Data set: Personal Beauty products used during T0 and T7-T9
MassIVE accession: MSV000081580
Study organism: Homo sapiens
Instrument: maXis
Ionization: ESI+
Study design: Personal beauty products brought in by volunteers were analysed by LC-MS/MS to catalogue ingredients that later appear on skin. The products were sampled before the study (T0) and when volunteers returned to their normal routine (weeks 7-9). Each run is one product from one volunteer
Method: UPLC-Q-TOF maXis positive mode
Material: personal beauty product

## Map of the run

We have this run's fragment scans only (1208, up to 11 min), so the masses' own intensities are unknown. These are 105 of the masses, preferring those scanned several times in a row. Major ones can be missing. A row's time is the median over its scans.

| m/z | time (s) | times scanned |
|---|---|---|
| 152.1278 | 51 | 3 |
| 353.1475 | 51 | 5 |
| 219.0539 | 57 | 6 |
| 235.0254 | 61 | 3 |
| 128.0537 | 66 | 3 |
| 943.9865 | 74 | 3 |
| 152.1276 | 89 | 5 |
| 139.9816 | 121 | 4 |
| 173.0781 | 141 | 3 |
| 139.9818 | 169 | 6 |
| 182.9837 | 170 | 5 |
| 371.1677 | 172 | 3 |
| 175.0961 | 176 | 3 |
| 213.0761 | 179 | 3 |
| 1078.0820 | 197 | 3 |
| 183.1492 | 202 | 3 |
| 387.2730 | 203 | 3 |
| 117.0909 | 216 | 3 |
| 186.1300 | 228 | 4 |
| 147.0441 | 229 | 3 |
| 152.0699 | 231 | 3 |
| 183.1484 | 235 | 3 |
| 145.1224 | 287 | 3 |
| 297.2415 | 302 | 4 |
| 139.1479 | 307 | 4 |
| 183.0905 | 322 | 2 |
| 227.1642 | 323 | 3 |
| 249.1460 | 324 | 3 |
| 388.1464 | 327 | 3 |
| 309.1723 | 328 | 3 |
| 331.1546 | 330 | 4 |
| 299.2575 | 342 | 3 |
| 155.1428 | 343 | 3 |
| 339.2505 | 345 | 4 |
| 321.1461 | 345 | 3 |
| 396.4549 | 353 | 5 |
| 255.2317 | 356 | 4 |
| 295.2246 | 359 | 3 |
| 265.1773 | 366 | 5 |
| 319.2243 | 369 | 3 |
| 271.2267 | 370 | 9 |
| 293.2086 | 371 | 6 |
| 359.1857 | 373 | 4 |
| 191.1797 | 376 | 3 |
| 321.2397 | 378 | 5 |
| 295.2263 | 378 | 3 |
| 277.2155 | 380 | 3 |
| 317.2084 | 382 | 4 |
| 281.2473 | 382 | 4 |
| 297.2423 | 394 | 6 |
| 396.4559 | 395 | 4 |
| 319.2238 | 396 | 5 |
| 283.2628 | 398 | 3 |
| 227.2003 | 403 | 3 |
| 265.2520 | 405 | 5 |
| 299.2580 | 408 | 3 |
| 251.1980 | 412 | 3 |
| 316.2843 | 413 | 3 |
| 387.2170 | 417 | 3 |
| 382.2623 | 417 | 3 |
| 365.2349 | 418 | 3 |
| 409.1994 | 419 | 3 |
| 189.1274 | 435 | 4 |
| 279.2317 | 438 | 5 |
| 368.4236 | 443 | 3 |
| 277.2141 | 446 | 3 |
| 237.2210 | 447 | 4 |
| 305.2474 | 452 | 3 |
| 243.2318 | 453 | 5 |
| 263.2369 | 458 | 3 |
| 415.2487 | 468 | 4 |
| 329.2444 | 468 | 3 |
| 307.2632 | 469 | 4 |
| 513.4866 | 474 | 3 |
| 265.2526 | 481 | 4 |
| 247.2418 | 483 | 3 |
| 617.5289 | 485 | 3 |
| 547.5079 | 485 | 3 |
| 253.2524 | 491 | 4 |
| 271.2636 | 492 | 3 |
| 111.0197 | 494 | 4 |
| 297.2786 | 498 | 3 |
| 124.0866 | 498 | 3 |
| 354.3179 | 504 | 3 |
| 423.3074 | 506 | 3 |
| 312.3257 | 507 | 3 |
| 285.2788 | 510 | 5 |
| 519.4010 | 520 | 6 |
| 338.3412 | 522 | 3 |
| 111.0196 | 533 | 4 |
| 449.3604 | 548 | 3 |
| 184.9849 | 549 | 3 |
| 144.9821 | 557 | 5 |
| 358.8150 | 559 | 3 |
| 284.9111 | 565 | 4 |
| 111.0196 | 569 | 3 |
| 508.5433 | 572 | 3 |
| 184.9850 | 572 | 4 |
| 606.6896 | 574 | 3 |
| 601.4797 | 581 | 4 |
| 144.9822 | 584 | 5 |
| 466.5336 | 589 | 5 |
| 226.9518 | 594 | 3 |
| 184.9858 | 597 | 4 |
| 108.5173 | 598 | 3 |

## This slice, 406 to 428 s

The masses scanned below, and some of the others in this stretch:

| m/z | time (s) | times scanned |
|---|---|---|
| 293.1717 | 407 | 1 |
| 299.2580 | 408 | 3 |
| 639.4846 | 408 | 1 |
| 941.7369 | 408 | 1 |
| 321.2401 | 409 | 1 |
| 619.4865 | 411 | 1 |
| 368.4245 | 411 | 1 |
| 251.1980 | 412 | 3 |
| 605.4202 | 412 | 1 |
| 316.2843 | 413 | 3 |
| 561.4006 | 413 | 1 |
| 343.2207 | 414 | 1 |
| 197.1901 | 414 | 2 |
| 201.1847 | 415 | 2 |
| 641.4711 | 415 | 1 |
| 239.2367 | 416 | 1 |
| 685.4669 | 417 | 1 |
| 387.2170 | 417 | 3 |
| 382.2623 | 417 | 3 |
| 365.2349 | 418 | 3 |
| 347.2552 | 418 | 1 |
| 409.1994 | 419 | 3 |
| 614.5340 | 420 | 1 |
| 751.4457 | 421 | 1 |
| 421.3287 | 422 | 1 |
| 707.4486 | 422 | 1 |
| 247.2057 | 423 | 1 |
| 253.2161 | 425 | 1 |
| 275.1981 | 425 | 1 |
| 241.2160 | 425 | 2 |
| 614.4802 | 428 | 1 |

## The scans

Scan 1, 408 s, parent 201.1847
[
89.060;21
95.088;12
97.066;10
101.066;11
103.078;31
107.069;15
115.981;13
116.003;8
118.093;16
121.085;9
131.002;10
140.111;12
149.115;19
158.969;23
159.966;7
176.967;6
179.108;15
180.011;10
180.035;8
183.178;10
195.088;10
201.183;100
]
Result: Tentative composition C12H25O2+.

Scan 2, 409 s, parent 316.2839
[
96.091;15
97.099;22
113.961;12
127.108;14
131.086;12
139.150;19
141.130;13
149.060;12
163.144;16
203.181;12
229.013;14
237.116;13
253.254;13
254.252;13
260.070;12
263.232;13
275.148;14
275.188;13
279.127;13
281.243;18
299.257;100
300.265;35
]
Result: Tentative composition C18H38NO3+. Some main peaks are unassigned, so the spectrum may be mixed.

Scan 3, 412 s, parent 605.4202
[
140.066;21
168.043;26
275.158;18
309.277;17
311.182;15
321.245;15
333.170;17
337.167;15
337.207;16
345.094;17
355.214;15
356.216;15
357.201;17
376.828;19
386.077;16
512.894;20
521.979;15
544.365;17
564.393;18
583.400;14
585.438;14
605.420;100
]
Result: The ion is C30H62NaO10+. This ion alone may not settle the call. Some main peaks are unassigned, so the spectrum may be mixed.

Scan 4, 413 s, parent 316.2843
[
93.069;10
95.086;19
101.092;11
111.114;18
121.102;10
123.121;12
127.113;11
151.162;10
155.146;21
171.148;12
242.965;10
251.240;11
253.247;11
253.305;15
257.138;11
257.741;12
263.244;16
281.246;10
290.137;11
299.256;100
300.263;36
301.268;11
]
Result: Tentative composition C18H38NO3+.
Ranked candidates for C18H34O3 [M+NH4]+: 0.32 FA 18:1+1O, CCCCCCCCC1OC1CCCCCCCC(=O)O; 0.09 12-Oxooctadecanoic acid, CCCCCCC(=O)CCCCCCCCCCC(=O)O; 0.09 10-Oxooctadecanoic acid, CCCCCCCCC(=O)CCCCCCCCC(=O)O; 0.07 4-Oxooctadecanoic acid, CCCCCCCCCCCCCCC(=O)CCC(=O)O; 0.04 9-Oxooctadecanoic acid, CCCCCCCCCC(=O)CCCCCCCC(=O)O; 0.39 none of these
Fragment ions: 299.256: C18H35O3+ (NH3 lost); 281.246: C18H33O2+ (H2O + NH3 lost); 127.113: C8H15O+; 121.102: C9H13+; 95.086: C7H11+; 93.069: C7H9+

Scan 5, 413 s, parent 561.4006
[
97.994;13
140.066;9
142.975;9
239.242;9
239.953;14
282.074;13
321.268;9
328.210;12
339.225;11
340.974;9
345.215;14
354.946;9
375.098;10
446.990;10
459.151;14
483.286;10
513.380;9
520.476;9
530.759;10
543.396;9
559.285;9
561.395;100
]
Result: Tentative composition C28H58NaO9+. This ion alone may not settle the call.

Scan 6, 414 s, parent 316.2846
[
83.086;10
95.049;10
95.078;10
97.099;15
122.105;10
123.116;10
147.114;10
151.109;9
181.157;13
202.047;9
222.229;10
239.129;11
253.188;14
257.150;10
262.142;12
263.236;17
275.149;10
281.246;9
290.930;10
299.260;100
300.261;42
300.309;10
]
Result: Ion C18H38NO3+, likely [M+NH4]+ of C18H34O3; structure open. Some main peaks are unassigned, so the spectrum may be mixed.

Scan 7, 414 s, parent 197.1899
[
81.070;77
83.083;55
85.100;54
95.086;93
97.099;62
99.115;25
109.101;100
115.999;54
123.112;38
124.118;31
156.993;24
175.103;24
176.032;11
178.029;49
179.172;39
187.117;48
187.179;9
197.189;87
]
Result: The ion is C13H25O+.

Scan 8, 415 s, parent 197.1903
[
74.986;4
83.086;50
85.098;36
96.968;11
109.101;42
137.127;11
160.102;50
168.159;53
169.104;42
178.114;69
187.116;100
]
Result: The ion is C13H25O+. A better scan would help confirm this. Some main peaks are unassigned, so the spectrum may be mixed.

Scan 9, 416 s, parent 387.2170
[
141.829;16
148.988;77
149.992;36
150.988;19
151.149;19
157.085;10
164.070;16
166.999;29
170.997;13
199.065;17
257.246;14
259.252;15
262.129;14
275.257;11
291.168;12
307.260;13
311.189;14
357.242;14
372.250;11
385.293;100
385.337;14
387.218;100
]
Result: Neutral losses: SO3 to 307.260. Low-mass fragments fit 151.149 C11H19+.

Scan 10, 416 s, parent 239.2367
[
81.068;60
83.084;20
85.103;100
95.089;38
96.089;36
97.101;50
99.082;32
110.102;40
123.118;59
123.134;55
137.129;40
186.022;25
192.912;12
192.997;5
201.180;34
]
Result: Ion C16H31O+, likely [M+H]+ of C16H30O; structure open. Some main peaks are unassigned, so the spectrum may be mixed.

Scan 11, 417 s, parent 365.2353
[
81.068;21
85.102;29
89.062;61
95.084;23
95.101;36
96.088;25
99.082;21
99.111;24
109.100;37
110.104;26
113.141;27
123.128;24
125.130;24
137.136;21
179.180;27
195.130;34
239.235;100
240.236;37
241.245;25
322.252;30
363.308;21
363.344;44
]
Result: Tentative composition C21H33O5+. This spectrum alone may not be enough to confirm it. Some main peaks are unassigned, so the spectrum may be mixed.

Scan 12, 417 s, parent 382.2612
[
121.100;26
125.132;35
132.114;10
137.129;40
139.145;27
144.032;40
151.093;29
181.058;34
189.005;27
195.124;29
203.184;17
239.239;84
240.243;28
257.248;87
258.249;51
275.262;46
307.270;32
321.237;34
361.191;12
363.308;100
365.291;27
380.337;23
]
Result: Low-mass fragments fit 132.114 C5H14N3O+, 125.132 C9H17+.

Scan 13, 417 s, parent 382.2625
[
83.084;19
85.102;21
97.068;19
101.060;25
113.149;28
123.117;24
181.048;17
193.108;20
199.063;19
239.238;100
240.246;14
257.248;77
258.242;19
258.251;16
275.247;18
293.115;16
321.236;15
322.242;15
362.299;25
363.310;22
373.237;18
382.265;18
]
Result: Candidate ion formulas, none certain: C18H40NO5S+, score 0.10. Neutral losses: C2H4O2 to 322.242. Low-mass fragments fit 123.117 C9H15+, 101.060 C5H9O2+, 85.102 C6H13+.

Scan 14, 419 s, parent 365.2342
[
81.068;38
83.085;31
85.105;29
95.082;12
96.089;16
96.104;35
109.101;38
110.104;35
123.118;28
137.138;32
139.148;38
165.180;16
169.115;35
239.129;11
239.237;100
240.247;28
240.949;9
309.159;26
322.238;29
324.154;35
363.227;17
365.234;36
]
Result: Candidate ion formulas, none certain: C21H33O5+, score 0.14. Low-mass fragments fit 139.148 C10H19+, 123.118 C9H15+, 109.101 C8H13+, 83.085 C6H11+.

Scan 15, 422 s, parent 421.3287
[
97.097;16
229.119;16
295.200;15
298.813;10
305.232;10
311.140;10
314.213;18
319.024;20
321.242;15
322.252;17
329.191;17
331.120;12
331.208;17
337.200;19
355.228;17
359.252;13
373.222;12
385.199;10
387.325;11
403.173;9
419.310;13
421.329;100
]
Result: The ion is C24H46NaO4+. This ion alone may not settle the call.

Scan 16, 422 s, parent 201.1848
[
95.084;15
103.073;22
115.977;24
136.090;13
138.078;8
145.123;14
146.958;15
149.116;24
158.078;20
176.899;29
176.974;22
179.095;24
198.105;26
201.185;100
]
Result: The ion is C12H25O2+. A better scan would help confirm this. Some main peaks are unassigned, so the spectrum may be mixed.

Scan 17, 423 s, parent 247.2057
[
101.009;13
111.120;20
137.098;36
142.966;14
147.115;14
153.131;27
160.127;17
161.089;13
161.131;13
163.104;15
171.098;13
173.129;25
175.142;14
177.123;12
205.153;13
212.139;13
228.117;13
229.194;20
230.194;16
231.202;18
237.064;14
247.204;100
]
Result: The ion is C17H27O+. A better scan would help confirm this. Some main peaks are unassigned, so the spectrum may be mixed.

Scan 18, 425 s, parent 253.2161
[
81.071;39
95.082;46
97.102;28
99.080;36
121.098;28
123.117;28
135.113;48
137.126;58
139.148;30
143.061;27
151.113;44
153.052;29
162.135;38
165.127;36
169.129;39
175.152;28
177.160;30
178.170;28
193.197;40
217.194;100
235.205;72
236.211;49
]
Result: Neutral losses: H2O to 235.205, 2 H2O to 217.194. Low-mass fragments fit 151.113 C10H15O+, 139.148 C10H19+, 123.117 C9H15+, 97.102 C7H13+, 81.071 C6H9+.

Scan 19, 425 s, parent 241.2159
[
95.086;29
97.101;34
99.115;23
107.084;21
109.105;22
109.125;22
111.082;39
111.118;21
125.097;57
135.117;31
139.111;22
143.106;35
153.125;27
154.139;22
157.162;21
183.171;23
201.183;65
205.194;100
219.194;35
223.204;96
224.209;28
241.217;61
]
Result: The ion is C15H29O2+.
Fragment ions: 241.217: precursor; 223.204: C15H27O+ (H2O lost); 205.194: C15H25+ (2 H2O lost); 201.183: C12H25O2+ (C3H4 lost); 143.106: C8H15O2+ (C7H14 lost); 139.111: C9H15O+; 125.097: C8H13O+; 111.118: C8H15+; 111.082: C7H11O+; 107.084: C8H11+; 97.101: C7H13+; 95.086: C7H11+

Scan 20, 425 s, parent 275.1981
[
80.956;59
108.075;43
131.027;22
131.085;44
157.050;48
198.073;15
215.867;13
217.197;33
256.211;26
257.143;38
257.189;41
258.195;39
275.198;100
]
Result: The ion is C16H28NaO2+. This ion alone may not settle the call.

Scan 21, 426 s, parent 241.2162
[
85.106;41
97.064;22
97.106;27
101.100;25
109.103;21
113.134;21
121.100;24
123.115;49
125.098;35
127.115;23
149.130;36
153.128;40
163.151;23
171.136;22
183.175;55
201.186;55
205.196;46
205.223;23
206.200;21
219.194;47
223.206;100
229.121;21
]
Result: The ion is C15H29O2+. Some main peaks are unassigned, so the spectrum may be mixed.

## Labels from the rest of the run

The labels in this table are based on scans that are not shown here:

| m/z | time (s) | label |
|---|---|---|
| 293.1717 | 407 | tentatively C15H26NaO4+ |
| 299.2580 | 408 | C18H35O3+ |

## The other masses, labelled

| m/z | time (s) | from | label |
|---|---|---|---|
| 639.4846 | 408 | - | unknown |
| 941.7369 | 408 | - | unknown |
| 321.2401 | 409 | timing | probably [M+Na]+ of the molecule that gives 316.2843 (C18H34O3) |
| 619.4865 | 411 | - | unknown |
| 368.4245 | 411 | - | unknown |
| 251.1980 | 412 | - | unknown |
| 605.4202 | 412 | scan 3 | probably C30H62NaO10+ (the spectrum may be mixed) |
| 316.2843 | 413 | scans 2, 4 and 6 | probably C18H34O3 [M+NH4]+ (the spectrum may be mixed) |
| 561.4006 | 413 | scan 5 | tentatively C28H58NaO9+ |
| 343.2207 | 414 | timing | probably [M+2Na-H]+ of the molecule that gives 316.2843 (C18H34O3) |
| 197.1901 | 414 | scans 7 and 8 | probably C13H25O+ |
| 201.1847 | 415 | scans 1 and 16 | tentatively C12H25O2+ |
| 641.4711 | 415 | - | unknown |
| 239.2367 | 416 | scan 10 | probably C16H30O [M+H]+ (the spectrum may be mixed) |
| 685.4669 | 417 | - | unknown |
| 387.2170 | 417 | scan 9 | unknown |
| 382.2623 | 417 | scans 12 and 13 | unknown |
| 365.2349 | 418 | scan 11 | tentatively C21H33O5+ (the spectrum may be mixed) |
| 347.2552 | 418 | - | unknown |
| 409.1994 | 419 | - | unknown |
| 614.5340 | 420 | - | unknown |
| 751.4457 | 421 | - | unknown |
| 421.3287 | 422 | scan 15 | probably C24H46NaO4+ |
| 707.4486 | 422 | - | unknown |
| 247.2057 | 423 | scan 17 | probably C17H27O+ (the spectrum may be mixed) |
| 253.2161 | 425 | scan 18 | unknown |
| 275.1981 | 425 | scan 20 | probably C16H28NaO2+ |
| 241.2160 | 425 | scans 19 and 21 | C15H29O2+ |
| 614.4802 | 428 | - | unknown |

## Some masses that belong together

- At 413 s, 3 masses probably come from one molecule, C18H34O3: 316.2843 [M+NH4]+, 321.2401 [M+Na]+ and 343.2207 [M+2Na-H]+.